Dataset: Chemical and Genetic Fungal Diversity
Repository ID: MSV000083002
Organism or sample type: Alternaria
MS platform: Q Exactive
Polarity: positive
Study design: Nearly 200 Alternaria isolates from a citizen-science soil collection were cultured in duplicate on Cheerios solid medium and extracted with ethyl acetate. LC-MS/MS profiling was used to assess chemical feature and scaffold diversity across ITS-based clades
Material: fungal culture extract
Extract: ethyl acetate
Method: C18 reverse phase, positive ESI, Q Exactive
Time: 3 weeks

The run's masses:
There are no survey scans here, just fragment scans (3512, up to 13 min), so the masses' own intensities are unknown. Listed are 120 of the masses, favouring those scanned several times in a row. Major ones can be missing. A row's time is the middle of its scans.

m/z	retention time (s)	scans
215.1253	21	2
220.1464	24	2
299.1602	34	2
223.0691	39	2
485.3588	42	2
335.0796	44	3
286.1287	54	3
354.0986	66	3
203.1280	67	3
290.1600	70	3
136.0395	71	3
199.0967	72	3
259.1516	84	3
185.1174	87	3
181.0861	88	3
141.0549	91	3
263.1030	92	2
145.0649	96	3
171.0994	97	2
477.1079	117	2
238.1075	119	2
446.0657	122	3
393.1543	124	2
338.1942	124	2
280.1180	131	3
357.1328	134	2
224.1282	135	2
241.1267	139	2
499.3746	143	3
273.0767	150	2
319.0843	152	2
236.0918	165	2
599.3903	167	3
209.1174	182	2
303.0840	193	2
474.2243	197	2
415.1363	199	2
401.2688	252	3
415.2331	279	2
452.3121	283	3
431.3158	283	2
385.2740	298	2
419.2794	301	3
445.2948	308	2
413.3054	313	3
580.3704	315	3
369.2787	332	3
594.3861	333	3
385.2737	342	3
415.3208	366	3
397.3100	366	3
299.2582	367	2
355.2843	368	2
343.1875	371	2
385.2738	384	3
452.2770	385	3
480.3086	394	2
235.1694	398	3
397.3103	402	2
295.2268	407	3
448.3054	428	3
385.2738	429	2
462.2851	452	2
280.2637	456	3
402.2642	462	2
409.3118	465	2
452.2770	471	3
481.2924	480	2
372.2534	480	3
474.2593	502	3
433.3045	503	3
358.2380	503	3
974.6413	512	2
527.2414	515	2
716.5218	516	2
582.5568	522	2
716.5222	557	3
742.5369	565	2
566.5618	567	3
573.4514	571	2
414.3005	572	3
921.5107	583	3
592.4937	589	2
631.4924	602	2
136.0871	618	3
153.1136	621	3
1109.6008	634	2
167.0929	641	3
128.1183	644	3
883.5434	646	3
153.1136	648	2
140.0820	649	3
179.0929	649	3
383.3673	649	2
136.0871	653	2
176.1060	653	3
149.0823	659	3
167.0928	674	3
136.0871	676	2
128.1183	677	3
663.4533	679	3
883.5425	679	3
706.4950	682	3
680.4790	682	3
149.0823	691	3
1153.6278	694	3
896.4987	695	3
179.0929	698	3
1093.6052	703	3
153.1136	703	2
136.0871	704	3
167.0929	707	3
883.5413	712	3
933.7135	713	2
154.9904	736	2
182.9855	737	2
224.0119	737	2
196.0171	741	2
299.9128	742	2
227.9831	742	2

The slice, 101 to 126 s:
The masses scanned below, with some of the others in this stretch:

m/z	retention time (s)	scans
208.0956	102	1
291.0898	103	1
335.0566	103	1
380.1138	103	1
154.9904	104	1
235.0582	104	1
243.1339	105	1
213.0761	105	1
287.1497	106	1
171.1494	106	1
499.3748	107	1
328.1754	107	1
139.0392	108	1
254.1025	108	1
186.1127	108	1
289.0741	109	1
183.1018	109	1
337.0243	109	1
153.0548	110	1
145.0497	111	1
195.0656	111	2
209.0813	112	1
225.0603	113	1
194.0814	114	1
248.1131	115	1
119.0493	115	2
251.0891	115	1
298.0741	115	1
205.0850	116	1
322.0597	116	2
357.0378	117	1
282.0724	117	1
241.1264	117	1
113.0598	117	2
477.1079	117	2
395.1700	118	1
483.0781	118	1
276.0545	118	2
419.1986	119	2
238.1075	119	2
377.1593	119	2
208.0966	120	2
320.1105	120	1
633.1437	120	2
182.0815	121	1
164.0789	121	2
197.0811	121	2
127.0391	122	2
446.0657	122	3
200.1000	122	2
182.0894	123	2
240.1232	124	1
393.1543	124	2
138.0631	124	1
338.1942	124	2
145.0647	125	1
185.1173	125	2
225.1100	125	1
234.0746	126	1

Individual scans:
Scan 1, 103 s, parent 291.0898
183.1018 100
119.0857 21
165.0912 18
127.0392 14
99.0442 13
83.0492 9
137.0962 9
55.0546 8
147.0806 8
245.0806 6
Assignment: Tentative composition C12H19O6S+. Estimated probability 0.59.
Peaks: 55.0546 C4H7+; 83.0492 C5H7O+; 99.0442 C5H7O2+; 119.0857 C9H11+; 127.0392 C6H7O3+; 137.0962 C9H13O+; 147.0806 C10H11O+; 165.0912 C10H13O2+; 183.1018 C10H15O3+

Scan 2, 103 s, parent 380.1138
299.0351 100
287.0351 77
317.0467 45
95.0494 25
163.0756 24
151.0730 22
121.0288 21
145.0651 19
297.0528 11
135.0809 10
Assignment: Small ions: 135.0809 C9H11O+, 95.0494 C6H7O+.

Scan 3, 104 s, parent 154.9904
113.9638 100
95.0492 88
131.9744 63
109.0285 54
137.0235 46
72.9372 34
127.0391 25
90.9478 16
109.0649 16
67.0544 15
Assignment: Likely iron adduct ion: FeC4H7N2O+. A better scan would help confirm this. Estimated probability 0.91.

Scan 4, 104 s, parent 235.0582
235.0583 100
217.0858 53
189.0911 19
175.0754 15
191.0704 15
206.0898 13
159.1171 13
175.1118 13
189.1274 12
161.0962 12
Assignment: Unknown.

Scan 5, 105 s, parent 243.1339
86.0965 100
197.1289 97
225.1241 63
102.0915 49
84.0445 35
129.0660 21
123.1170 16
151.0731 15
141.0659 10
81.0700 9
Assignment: Ion C11H19N2O4+, likely [M+H]+ of C11H18N2O4; structure open. Estimated probability 0.79.
Possible structures for C11H18N2O4 [M+H]+ (probability): 3-(5-butan-2-yl-3,6-dioxopiperazin-2-yl)propanoic acid, CCC(C)C1NC(=O)C(CCC(=O)O)NC1=O 7%; PyroglutamylIsoleucine, CCC(C)C(NC(=O)C1CCC(=O)N1)C(=O)O 6%; Pyroglutamylleucine, CC(C)CC(NC(=O)C1CCC(=O)N1)C(=O)O 5%; none of these 82%
Peaks: 81.0700 C6H9+; 84.0445 C4H6NO+; 86.0965 C5H12N+; 102.0915 C5H12NO+; 123.1170 C9H15+; 129.0660 C5H9N2O2+; 141.0659 C6H9N2O2+; 197.1289 C10H17N2O2+; 225.1241 C11H17N2O3+

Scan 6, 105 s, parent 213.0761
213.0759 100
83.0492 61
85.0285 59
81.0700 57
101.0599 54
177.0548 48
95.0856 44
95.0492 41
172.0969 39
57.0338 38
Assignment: Ion formula C10H13O5+; adduct and structure open. Estimated probability 0.93.
Peaks: 57.0338 C3H5O+; 81.0700 C6H9+; 83.0492 C5H7O+; 85.0285 C4H5O2+; 95.0492 C6H7O+; 95.0856 C7H11+; 101.0599 C5H9O2+; 177.0548 C10H9O3+; 213.0759 precursor

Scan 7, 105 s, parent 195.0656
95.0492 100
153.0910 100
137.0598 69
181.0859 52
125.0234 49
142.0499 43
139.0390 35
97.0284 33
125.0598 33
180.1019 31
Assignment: Ion C10H11O4+, likely [M+H]+ of C10H10O4; structure open. Estimated probability 0.77.
Peaks: 95.0492 C6H7O+; 97.0284 C5H5O2+; 125.0234 C6H5O3+; 125.0598 C7H9O2+; 137.0598 C8H9O2+; 139.0390 C7H7O3+

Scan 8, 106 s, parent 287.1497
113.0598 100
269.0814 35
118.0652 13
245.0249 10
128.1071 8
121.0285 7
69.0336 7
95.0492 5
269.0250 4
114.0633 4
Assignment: [M+H]+ of C14H22O6; best candidate, uncertain: C=C(C)C(=O)OCCOCCOCCOC(=O)C(=C)C. A better scan would help confirm this. Estimated probability 0.56.
Possible structures for C14H22O6 [M+H]+ (probability): C=C(C)C(=O)OCCOCCOCCOC(=O)C(=C)C 56%; none of these 44%
Peaks: 69.0336 C4H5O+; 95.0492 C6H7O+; 113.0598 C6H9O2+; 121.0285 C7H5O2+

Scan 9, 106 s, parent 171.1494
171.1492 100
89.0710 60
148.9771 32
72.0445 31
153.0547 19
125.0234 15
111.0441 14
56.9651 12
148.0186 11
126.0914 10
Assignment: Ion C9H19N2O+, likely [M+H]+ of C9H18N2O; structure open.

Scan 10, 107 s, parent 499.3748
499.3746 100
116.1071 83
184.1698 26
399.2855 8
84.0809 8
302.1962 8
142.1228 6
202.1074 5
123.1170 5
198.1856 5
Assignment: Ion C27H51N2O6+, likely [M+H]+ of C27H50N2O6; structure open. Estimated probability 0.94.
Peaks: 84.0809 C5H10N+; 116.1071 C6H14NO+; 123.1170 C9H15+; 142.1228 C8H16NO+; 184.1698 C11H22NO+; 198.1856 C12H24NO+; 202.1074 C9H16NO4+; 302.1962 C15H28NO5+; 399.2855 C21H39N2O5+; 499.3746 precursor

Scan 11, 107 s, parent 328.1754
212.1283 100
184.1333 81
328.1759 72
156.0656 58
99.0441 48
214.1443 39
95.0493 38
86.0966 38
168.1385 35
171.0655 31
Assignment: Ion C16H26NO6+, likely [M+H]+ of C16H25NO6; structure open. Estimated probability 0.83.
Peaks: 86.0966 C5H12N+; 95.0493 C6H7O+; 99.0441 C5H7O2+; 156.0656 C7H10NO3+; 168.1385 C10H18NO+; 171.0655 C8H11O4+; 184.1333 C10H18NO2+; 212.1283 C11H18NO3+; 214.1443 C11H20NO3+; 328.1759 precursor

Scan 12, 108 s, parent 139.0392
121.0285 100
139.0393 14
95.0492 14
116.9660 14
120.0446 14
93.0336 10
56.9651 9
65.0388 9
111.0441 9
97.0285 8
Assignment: Ion formula C7H7O3+; adduct and structure open. Estimated probability 1.00.
Peaks: 65.0388 C5H5+; 93.0336 C6H5O+; 95.0492 C6H7O+; 97.0285 C5H5O2+; 111.0441 C6H7O2+; 121.0285 C7H5O2+; 139.0393 precursor

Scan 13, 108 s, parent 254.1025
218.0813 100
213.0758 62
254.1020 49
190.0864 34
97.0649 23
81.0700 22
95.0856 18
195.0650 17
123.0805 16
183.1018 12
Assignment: Ion formula C12H16NO5+; adduct and structure open. Estimated probability 0.98.
Peaks: 81.0700 C6H9+; 95.0856 C7H11+; 97.0649 C6H9O+; 123.0805 C8H11O+; 183.1018 C10H15O3+; 190.0864 C11H12NO2+; 195.0650 C10H11O4+; 213.0758 C10H13O5+; 218.0813 C12H12NO3+; 254.1020 precursor

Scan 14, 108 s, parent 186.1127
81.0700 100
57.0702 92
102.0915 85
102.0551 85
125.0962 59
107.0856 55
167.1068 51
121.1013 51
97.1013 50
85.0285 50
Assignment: Ion formula C9H16NO3+; adduct and structure open. Estimated probability 0.93.
Peaks: 57.0702 C4H9+; 81.0700 C6H9+; 85.0285 C4H5O2+; 97.1013 C7H13+; 107.0856 C8H11+; 125.0962 C8H13O+

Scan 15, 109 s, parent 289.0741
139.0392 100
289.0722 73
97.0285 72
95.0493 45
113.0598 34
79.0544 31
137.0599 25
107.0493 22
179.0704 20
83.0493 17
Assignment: Formula candidates: C12H17O6S+, score 0.42. Small ions: 139.0392 C7H7O3+, 137.0599 C8H9O2+, 113.0598 C6H9O2+, 107.0493 C7H7O+, 97.0285 C5H5O2+, 95.0493 C6H7O+, 83.0493 C5H7O+, 79.0544 C6H7+.

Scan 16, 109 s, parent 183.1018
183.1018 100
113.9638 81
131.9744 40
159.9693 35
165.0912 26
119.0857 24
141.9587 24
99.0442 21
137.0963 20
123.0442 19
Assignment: Ion C10H15O3+, likely [M+H]+ of C10H14O3; structure open. Estimated probability 0.78.
Peaks: 99.0442 C5H7O2+; 119.0857 C9H11+; 123.0442 C7H7O2+; 137.0963 C9H13O+; 165.0912 C10H13O2+; 183.1018 precursor

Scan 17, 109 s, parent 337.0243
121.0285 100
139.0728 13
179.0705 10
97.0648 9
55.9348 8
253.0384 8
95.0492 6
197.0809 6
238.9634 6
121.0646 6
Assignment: Likely iron adduct ion: FeC13H15NO6+. A better scan would help confirm this. Estimated probability 0.79.

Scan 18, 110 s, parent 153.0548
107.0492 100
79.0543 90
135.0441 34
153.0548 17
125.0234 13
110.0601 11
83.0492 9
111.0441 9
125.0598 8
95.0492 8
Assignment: Ion formula C8H9O3+; adduct and structure open. Estimated probability 1.00.
Peaks: 79.0543 C6H7+; 83.0492 C5H7O+; 95.0492 C6H7O+; 107.0492 C7H7O+; 111.0441 C6H7O2+; 125.0234 C6H5O3+; 125.0598 C7H9O2+; 135.0441 C8H7O2+; 153.0548 precursor

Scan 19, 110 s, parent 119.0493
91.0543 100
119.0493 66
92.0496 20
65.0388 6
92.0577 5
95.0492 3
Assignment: Ion formula C8H7O+; adduct and structure open. Estimated probability 0.99.
Peaks: 65.0388 C5H5+; 91.0543 C7H7+; 119.0493 precursor

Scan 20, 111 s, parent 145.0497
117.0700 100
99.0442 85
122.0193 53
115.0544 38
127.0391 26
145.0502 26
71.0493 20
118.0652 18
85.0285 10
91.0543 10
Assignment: Ion formula C6H9O4+; adduct and structure open.

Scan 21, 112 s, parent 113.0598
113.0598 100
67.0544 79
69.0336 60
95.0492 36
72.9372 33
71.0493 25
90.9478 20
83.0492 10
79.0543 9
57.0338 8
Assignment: Ion formula C6H9O2+; adduct and structure open. Estimated probability 1.00.
Peaks: 57.0338 C3H5O+; 67.0544 C5H7+; 69.0336 C4H5O+; 71.0493 C4H7O+; 83.0492 C5H7O+; 95.0492 C6H7O+; 113.0598 precursor

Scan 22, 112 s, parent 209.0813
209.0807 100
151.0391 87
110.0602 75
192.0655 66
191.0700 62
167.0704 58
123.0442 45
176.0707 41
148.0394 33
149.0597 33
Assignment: Tentative composition C11H13O4+. Estimated probability 0.79.
Peaks: 123.0442 C7H7O2+; 149.0597 C9H9O2+; 151.0391 C8H7O3+; 167.0704 C9H11O3+; 191.0700 C11H11O3+; 209.0807 precursor

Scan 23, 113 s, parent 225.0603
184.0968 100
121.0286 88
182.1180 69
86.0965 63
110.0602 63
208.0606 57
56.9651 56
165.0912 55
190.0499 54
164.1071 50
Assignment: No annotation.

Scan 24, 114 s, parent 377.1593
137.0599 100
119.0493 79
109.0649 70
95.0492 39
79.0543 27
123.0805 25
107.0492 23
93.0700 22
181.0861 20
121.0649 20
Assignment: Ion formula C20H25O7+; adduct and structure open. Estimated probability 0.99.
Peaks: 79.0543 C6H7+; 93.0700 C7H9+; 95.0492 C6H7O+; 107.0492 C7H7O+; 109.0649 C7H9O+; 119.0493 C8H7O+; 121.0649 C8H9O+; 123.0805 C8H11O+; 137.0599 C8H9O2+; 181.0861 C10H13O3+

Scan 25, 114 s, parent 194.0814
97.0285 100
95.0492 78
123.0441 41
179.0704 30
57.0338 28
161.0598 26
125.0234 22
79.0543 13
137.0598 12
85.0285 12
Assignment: Tentative composition C10H12NO3+. A better scan would help confirm this. Estimated probability 0.89.
Peaks: 57.0338 C3H5O+; 79.0543 C6H7+; 85.0285 C4H5O2+; 95.0492 C6H7O+; 97.0285 C5H5O2+; 123.0441 C7H7O2+; 125.0234 C6H5O3+; 137.0598 C8H9O2+

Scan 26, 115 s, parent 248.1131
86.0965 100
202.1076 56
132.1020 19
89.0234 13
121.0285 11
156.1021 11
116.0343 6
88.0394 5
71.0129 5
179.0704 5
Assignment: Ion C10H18NO6+, likely [M+H]+ of C10H17NO6; structure open. Estimated probability 0.96.
Peaks: 71.0129 C3H3O2+; 86.0965 C5H12N+; 88.0394 C3H6NO2+; 89.0234 C3H5O3+; 116.0343 C4H6NO3+; 121.0285 C7H5O2+; 132.1020 C6H14NO2+; 156.1021 C8H14NO2+; 202.1076 C9H16NO4+

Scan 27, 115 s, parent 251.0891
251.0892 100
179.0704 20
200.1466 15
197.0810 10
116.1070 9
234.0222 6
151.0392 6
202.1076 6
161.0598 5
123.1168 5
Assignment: Ion C11H16NaO5+, likely [M+Na]+ of C11H16O5; structure open. A better scan would help confirm this. Estimated probability 0.88.
Peaks: 123.1168 C9H15+; 151.0392 C8H7O3+; 161.0598 C10H9O2+; 179.0704 C10H11O3+; 197.0810 C10H13O4+; 251.0892 precursor

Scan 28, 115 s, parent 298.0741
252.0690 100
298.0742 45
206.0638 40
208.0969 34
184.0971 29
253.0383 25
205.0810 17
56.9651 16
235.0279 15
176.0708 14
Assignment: Ion C13H16NO5S+, likely [M+H]+ of C13H15NO5S; structure open. A better scan would help confirm this. Estimated probability 0.84.
Peaks: 176.0708 C10H10NO2+; 184.0971 C9H14NO3+; 206.0638 C11H12NOS+; 208.0969 C11H14NO3+; 252.0690 C12H14NO3S+; 298.0742 precursor

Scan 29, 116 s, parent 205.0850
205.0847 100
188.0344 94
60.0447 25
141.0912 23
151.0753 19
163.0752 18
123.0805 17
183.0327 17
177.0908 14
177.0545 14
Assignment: Neutral losses: CO to 177.0908, C2H4 to 177.0545, C2H2O to 163.0752. Small ions: 141.0912 C8H13O2+, 123.0805 C8H11O+, 60.0447 C2H6NO+.

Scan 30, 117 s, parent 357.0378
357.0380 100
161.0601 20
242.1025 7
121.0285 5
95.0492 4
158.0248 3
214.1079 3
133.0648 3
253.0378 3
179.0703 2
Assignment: Tentative composition C13H16Cl2N2NaO4+. This ion alone may not settle the call. Estimated probability 0.72.
Peaks: 95.0492 C6H7O+; 121.0285 C7H5O2+; 133.0648 C9H9O+; 158.0248 C6H7ClN2O+•; 161.0601 C10H9O2+; 179.0703 C10H11O3+; 214.1079 C10H16NO4+; 242.1025 C12H15N2NaO2+•; 357.0380 precursor

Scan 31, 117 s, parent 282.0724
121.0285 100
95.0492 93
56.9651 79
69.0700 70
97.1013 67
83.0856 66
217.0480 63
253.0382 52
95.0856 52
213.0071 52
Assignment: Small ions: 97.1013 C7H13+, 95.0856 C7H11+, 95.0492 C6H7O+, 83.0856 C6H11+, 69.0700 C5H9+.

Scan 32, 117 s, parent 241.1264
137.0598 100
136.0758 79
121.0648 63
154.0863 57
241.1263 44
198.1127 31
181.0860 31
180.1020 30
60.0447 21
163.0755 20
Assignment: Ion formula C12H18NO4+; adduct and structure open. The selected precursor is its M+1 isotope peak. Estimated probability 0.92.

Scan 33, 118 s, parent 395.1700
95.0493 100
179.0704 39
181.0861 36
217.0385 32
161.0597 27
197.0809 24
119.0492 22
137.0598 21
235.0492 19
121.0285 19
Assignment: Tentative composition C20H27O8+. Estimated probability 0.50.
Possible structures for C20H26O8 [M+H]+ (probability): CC(=O)CC1CCC(=O)C=CC(=O)OC(CC(C)=O)CCC(O)C=CC(=O)O1 13%; none of these 87%
Peaks: 95.0493 C6H7O+; 119.0492 C8H7O+; 121.0285 C7H5O2+; 137.0598 C8H9O2+; 161.0597 C10H9O2+; 179.0704 C10H11O3+; 181.0861 C10H13O3+; 197.0809 C10H13O4+

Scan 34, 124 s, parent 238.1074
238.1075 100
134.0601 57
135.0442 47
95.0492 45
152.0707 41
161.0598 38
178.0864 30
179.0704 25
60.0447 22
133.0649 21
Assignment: Ion formula C12H16NO4+; adduct and structure open. Estimated probability 0.99.
Peaks: 60.0447 C2H6NO+; 95.0492 C6H7O+; 133.0649 C9H9O+; 134.0601 C8H8NO+; 135.0442 C8H7O2+; 152.0707 C8H10NO2+; 161.0598 C10H9O2+; 178.0864 C10H12NO2+; 179.0704 C10H11O3+; 238.1075 precursor

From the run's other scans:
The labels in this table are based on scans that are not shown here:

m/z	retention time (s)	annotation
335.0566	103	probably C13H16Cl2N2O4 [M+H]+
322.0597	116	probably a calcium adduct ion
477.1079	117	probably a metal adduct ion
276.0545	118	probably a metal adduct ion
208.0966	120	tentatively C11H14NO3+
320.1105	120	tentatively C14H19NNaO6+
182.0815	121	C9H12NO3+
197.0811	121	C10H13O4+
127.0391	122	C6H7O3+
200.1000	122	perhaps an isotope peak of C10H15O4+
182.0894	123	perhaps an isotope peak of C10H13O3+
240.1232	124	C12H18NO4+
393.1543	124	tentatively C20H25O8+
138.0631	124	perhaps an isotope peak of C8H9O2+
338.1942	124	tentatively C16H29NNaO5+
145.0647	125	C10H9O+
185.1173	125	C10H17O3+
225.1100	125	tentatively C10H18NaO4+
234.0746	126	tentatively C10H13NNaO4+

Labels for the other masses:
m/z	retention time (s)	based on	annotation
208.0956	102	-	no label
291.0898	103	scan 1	tentatively C12H19O6S+
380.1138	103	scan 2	no label
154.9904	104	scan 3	probably an iron adduct ion
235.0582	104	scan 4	no label
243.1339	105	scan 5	probably C11H18N2O4 [M+H]+
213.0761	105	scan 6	C10H13O5+
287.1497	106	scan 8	tentatively C=C(C)C(=O)OCCOCCOCCOC(=O)C(=C)C, C14H22O6 [M+H]+, usually a lab contaminant
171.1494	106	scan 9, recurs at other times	probably C9H18N2O [M+H]+ (perhaps background, or a peak's tail)
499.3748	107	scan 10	probably C27H50N2O6 [M+H]+
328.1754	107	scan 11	probably C16H25NO6 [M+H]+
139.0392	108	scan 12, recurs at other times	C7H7O3+ (perhaps background, or a peak's tail)
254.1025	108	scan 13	C12H16NO5+
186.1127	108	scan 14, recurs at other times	C9H16NO3+ (perhaps background, or a peak's tail)
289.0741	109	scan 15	no label
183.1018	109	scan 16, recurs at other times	probably C10H14O3 [M+H]+ (perhaps background, or a peak's tail)
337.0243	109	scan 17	probably an iron adduct ion
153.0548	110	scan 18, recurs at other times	C8H9O3+ (perhaps background, or a peak's tail)
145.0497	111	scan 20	probably C6H9O4+
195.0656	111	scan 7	probably C10H10O4 [M+H]+
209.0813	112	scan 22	tentatively C11H13O4+
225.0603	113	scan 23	no label
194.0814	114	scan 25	tentatively C10H12NO3+
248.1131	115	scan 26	probably C10H17NO6 [M+H]+
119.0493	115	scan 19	C8H7O+
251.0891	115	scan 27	probably C11H16O5 [M+Na]+
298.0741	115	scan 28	probably C13H15NO5S [M+H]+
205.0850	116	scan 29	no label
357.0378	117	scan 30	tentatively C13H16Cl2N2NaO4+
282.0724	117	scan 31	no label
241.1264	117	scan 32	perhaps an isotope peak of C12H18NO4+
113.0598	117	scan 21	C6H9O2+
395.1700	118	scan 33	tentatively C20H27O8+
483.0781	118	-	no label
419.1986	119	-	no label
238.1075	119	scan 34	C12H16NO4+
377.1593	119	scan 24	C20H25O7+
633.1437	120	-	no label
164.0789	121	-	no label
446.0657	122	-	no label